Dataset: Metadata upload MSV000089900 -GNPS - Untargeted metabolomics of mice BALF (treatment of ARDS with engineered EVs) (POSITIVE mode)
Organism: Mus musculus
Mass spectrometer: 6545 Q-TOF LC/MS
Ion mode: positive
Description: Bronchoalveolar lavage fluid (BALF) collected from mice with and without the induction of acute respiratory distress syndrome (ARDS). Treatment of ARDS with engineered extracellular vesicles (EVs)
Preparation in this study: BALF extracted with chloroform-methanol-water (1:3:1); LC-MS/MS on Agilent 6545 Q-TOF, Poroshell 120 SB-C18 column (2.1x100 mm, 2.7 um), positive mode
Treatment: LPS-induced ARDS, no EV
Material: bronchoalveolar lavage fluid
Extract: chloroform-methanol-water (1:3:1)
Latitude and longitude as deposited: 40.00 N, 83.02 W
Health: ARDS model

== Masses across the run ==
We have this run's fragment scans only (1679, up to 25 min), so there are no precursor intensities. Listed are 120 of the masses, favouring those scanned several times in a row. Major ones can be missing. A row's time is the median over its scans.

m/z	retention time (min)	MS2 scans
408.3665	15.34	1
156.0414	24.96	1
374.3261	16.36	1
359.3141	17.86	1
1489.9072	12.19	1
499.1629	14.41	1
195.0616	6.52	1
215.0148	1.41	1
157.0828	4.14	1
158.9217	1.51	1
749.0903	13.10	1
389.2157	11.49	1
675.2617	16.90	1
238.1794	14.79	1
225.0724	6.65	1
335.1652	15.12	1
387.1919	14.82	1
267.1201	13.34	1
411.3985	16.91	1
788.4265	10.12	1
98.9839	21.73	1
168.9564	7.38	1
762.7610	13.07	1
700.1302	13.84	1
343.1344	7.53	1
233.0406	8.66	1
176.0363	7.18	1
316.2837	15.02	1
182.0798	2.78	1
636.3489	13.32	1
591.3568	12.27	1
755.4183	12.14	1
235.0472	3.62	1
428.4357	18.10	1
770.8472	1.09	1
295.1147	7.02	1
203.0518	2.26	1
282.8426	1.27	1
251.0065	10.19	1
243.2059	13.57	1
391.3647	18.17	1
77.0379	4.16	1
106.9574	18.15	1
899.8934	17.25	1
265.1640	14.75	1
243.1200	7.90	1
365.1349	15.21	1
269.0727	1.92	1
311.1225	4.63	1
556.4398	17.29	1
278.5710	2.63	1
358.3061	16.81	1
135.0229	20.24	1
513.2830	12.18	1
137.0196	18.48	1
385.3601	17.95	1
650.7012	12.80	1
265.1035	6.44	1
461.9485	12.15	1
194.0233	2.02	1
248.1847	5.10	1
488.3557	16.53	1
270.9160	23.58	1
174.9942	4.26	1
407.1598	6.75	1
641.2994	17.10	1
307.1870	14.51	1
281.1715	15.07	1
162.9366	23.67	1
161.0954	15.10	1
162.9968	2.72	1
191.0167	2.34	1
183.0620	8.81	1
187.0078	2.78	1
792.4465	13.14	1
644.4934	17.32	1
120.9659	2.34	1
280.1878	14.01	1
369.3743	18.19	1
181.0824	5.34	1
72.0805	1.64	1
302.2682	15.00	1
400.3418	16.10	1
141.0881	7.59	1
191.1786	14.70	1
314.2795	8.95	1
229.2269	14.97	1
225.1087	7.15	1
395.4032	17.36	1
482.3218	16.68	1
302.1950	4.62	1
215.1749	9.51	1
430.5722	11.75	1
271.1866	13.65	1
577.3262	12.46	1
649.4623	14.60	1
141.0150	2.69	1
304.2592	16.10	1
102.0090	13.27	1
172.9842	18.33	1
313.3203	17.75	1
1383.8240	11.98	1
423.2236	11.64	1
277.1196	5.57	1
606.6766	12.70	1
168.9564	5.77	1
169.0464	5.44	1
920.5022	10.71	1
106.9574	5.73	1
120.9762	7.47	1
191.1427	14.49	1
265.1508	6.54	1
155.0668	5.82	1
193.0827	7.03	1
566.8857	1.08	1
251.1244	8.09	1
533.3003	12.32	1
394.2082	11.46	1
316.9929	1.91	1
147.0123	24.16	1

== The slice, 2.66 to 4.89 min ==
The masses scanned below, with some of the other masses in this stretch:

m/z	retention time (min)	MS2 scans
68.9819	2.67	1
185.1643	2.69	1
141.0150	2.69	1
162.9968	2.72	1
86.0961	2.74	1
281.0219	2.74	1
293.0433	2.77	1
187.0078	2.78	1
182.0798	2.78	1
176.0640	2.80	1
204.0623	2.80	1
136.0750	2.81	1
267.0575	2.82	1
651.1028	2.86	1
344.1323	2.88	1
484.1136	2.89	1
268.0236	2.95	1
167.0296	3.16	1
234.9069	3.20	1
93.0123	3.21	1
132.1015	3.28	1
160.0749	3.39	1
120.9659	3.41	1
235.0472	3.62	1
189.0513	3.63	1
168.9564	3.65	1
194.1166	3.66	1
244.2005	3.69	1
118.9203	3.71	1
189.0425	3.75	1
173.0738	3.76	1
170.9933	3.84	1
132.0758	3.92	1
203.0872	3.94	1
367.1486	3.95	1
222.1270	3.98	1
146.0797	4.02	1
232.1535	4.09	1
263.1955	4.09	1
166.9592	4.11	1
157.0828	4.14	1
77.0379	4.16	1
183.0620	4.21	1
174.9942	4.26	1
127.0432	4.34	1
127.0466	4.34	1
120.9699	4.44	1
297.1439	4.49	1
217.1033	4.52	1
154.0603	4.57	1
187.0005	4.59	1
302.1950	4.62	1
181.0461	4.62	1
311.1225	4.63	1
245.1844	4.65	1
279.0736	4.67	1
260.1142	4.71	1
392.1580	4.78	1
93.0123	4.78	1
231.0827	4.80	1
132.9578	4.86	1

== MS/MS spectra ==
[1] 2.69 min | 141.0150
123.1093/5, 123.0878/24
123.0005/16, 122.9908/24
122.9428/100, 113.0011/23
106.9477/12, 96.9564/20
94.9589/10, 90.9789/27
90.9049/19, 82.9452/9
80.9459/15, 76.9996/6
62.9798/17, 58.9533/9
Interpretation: Ion formula probably C4H6NaO4+. This ion alone may not settle the call. Much of the strong signal is not assigned to this ion.

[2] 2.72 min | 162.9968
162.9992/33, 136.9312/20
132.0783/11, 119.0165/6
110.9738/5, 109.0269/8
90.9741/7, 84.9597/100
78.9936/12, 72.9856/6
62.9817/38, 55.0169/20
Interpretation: Likely inorganic or metal-containing ion.

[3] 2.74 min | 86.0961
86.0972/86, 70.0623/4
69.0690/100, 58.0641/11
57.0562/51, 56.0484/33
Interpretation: Likely formula C5H11N ([M+H]+, ion C5H12N+).
Assigned peaks: m/z 86.0972 C5H12N+ precursor; m/z 69.0690 C5H9+; m/z 58.0641 C3H8N+; m/z 56.0484 C3H6N+

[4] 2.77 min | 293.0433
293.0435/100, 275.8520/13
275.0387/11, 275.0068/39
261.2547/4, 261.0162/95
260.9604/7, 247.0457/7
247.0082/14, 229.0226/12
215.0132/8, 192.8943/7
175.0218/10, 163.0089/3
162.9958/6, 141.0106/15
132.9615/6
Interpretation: Tentative formulas, best first: C13H13N2O2S2+, score 0.24. Neutral losses: CH4O to 261.0162.

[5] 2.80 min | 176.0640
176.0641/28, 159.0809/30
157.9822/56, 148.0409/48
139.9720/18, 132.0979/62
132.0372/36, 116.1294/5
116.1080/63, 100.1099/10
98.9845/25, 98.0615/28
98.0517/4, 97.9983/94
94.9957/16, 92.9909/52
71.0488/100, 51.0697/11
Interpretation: Unknown.

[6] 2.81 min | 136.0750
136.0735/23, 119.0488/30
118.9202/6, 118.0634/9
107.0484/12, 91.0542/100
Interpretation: Ion formula C8H10NO+; adduct and structure open. May be an in-source fragment.
Assigned peaks: m/z 136.0735 C8H10NO+ precursor; m/z 119.0488 C8H7O+; m/z 118.0634 C8H8N+; m/z 107.0484 C7H7O+; m/z 91.0542 C7H7+

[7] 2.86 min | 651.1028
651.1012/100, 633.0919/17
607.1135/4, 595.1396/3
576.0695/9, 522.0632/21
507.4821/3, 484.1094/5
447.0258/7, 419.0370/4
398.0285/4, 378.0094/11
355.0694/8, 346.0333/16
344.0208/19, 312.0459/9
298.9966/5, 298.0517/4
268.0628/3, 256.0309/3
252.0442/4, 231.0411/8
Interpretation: Neutral losses: H2O to 633.0919, CO2 to 607.1135, C2H5NO2 to 576.0695.

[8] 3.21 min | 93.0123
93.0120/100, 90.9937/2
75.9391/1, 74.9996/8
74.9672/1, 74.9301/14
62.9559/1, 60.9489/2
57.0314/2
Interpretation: Likely inorganic or metal-containing ion.

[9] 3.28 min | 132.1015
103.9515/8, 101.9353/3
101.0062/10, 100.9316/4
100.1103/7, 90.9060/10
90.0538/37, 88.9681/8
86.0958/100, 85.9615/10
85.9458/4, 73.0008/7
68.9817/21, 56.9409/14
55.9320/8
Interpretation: Likely formula C6H13NO2 ([M+H]+, ion C6H14NO2+).
Candidates for C6H13NO2 [M+H]+, with the chance of each: Leucine, CC(C)CC(N)C(=O)O 0.06; 2-(propylamino)propanoic acid, CCCNC(C)C(=O)O 0.06; 2-(propan-2-ylamino)propanoic acid, CC(C)NC(C)C(=O)O 0.04; Isoleucine, CCC(C)C(N)C(=O)O 0.04; none of these 0.80
Assigned peaks: m/z 90.0538 C3H8NO2+; m/z 86.0958 C5H12N+

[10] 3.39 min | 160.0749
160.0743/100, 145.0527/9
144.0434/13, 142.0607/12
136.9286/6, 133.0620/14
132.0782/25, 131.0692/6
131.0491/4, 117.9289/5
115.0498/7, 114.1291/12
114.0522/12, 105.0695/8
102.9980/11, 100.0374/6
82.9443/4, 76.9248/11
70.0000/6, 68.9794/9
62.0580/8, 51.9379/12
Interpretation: Ion formula probably C10H10NO+.

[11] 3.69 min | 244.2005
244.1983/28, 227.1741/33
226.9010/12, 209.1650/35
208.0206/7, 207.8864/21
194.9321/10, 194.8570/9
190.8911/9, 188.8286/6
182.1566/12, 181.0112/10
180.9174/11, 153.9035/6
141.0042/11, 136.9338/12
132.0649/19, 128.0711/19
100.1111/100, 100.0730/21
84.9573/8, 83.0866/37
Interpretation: Likely formula C12H25N3O2 ([M+H]+, ion C12H26N3O2+). A better scan would help confirm this.
Candidates for C12H25N3O2 [M+H]+, with the chance of each: N'-(6-aminohexyl)hexanediamide, NCCCCCCNC(=O)CCCCC(N)=O 0.42; none of these 0.58
Assigned peaks: m/z 244.1983 C12H26N3O2+ precursor; m/z 227.1741 C12H23N2O2+; m/z 209.1650 C12H21N2O+; m/z 128.0711 C6H10NO2+; m/z 100.1111 C6H14N+; m/z 83.0866 C6H11+

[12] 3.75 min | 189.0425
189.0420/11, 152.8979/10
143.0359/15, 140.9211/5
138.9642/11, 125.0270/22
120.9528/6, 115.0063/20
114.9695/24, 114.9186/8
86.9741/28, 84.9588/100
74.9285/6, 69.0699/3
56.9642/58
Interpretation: Likely calcium adduct ion: CaC6H13O4+.

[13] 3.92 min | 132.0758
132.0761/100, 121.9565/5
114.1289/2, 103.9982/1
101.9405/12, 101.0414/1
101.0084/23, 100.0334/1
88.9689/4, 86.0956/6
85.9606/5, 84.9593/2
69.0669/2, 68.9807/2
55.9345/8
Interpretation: No confident match or formula.

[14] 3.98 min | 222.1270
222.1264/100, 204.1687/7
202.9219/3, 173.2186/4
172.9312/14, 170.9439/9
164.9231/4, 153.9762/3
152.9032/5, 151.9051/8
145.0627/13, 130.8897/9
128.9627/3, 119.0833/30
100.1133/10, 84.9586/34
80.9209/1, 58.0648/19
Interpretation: No annotation.

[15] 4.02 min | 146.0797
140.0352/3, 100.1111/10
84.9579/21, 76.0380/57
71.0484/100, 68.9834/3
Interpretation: Likely formula C6H11NO3 ([M+H]+, ion C6H12NO3+).
Candidates for C6H11NO3 [M+H]+, with the chance of each: N-butyrylglycine, CCCC(=O)NCC(=O)O 0.11; none of these 0.89
Assigned peaks: m/z 76.0380 C2H6NO2+; m/z 71.0484 C4H7O+

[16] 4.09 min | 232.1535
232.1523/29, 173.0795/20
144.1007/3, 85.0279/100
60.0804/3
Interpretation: Ion formula C11H22NO4+; adduct and structure open.
Assigned peaks: m/z 232.1523 C11H22NO4+ precursor; m/z 173.0795 C8H13O4+; m/z 85.0279 C4H5O2+

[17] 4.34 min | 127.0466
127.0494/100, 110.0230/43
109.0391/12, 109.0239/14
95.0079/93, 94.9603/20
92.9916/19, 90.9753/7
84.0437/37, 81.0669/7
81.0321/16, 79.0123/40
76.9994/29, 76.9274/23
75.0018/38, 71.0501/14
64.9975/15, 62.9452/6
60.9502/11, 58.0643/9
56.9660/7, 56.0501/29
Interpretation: No confident match or formula.

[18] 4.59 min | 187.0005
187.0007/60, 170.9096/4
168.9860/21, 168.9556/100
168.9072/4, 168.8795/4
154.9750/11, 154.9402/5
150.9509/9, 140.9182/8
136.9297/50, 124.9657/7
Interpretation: Likely inorganic or metal-containing ion.

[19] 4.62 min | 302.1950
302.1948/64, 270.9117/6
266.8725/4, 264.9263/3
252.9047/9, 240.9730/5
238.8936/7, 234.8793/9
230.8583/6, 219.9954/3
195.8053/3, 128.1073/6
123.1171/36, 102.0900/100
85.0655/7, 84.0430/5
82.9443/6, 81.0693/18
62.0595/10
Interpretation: Likely formula C15H27NO5 ([M+H]+, ion C15H28NO5+).
Candidates for C15H27NO5 [M+H]+, with the chance of each: CC1(C)CC(OC(=O)CCC(=O)O)CC(C)(C)N1CCO 0.51; none of these 0.49
Assigned peaks: m/z 302.1948 C15H28NO5+ precursor; m/z 128.1073 C7H14NO+; m/z 123.1171 C9H15+; m/z 102.0900 C5H12NO+; m/z 85.0655 C5H9O+; m/z 84.0430 C4H6NO+; m/z 81.0693 C6H9+; m/z 62.0595 C2H8NO+

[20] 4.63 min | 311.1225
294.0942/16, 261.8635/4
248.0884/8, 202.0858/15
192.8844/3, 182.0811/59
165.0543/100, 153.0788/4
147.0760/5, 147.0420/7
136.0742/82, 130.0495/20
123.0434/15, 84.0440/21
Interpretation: [M+H]+, C14H18N2O6, NC(CCC(O)=NC(Cc1ccc(O)cc1)C(=O)O)C(=O)O, Glutamyltyrosine [level 2].
Assigned peaks: m/z 294.0942 C14H16NO6+; m/z 248.0884 C13H14NO4+; m/z 202.0858 C12H12NO2+; m/z 182.0811 C9H12NO3+; m/z 165.0543 C9H9O3+ (*C(Cc1ccc(O)cc1)C(=O)O); m/z 147.0420 C9H7O2+; m/z 136.0742 C8H10NO+ tyrosine immonium; m/z 130.0495 C5H8NO3+; m/z 123.0434 C7H7O2+; m/z 84.0440 C4H6NO+

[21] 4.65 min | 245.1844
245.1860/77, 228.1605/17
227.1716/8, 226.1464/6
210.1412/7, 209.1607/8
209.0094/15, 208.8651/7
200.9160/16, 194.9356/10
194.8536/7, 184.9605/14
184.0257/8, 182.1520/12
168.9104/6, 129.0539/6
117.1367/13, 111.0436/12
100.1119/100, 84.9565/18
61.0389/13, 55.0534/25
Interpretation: Likely formula C12H24N2O3 ([M+H]+, ion C12H25N2O3+). A better scan would help confirm this.
Assigned peaks: m/z 245.1860 C12H25N2O3+ precursor; m/z 228.1605 C12H22NO3+; m/z 182.1520 C11H20NO+; m/z 129.0539 C6H9O3+; m/z 117.1367 C6H17N2+; m/z 111.0436 C6H7O2+; m/z 100.1119 C6H14N+; m/z 55.0534 C4H7+

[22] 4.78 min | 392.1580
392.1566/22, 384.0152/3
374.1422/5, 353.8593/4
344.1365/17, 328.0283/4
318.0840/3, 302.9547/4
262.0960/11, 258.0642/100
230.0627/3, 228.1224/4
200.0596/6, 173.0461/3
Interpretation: No annotation.

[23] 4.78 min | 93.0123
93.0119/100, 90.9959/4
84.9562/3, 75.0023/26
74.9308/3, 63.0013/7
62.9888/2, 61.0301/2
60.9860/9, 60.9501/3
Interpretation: Neutral losses: H2O to 75.0023, CH2O to 63.0013, CH4O to 60.9860.

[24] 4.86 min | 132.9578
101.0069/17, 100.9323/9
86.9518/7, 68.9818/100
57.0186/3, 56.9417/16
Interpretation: Likely inorganic or metal-containing ion.

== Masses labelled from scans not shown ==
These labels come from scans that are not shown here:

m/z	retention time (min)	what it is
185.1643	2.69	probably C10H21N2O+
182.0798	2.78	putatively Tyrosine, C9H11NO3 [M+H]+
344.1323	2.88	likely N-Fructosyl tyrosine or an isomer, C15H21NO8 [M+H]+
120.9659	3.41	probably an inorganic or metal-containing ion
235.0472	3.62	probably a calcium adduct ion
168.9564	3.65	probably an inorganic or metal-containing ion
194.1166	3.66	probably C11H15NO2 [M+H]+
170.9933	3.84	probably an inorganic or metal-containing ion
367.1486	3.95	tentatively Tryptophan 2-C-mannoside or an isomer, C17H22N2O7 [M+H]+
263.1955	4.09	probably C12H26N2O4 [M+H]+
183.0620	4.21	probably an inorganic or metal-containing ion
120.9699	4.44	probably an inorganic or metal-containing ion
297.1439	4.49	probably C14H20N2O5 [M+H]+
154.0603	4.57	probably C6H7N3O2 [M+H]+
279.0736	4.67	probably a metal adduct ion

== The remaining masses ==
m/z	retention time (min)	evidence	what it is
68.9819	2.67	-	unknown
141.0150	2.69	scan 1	tentatively C4H6NaO4+ (the spectrum may be mixed)
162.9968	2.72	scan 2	probably an inorganic or metal-containing ion
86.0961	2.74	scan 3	probably C5H11N [M+H]+
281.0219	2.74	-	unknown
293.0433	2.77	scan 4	unknown
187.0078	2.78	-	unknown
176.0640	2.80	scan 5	unknown
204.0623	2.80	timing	probably [M+Na]+ of the molecule that gives 182.0798 (putatively Tyrosine)
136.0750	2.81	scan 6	C8H10NO+
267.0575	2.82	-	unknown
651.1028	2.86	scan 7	unknown
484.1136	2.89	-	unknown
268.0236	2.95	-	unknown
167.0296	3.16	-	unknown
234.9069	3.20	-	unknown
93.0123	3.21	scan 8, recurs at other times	probably an inorganic or metal-containing ion (perhaps background, or a peak's tail)
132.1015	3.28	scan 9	probably C6H13NO2 [M+H]+
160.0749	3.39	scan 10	tentatively C10H10NO+
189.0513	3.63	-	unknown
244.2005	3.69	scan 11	probably C12H25N3O2 [M+H]+
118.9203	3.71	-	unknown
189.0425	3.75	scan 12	probably a calcium adduct ion
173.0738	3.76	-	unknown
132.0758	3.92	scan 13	unknown
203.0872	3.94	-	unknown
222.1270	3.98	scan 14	unknown
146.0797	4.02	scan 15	probably C6H11NO3 [M+H]+
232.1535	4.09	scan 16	C11H22NO4+
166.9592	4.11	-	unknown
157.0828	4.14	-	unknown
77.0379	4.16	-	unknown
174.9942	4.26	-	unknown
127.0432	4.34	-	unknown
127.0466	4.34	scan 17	unknown
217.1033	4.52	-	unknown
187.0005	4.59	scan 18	probably an inorganic or metal-containing ion
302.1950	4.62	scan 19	probably C15H27NO5 [M+H]+
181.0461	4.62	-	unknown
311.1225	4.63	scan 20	putatively Glutamyltyrosine, C14H18N2O6 [M+H]+
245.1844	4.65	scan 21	probably C12H24N2O3 [M+H]+
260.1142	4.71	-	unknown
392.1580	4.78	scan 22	unknown
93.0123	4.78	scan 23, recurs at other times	unknown (perhaps background, or a peak's tail)
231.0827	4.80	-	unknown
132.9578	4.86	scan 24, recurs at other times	probably an inorganic or metal-containing ion (perhaps background, or a peak's tail)

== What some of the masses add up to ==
- At 2.78 min, 2 masses probably come from one molecule, putatively Tyrosine (C9H11NO3): 182.0798 [M+H]+ and 204.0623 [M+Na]+.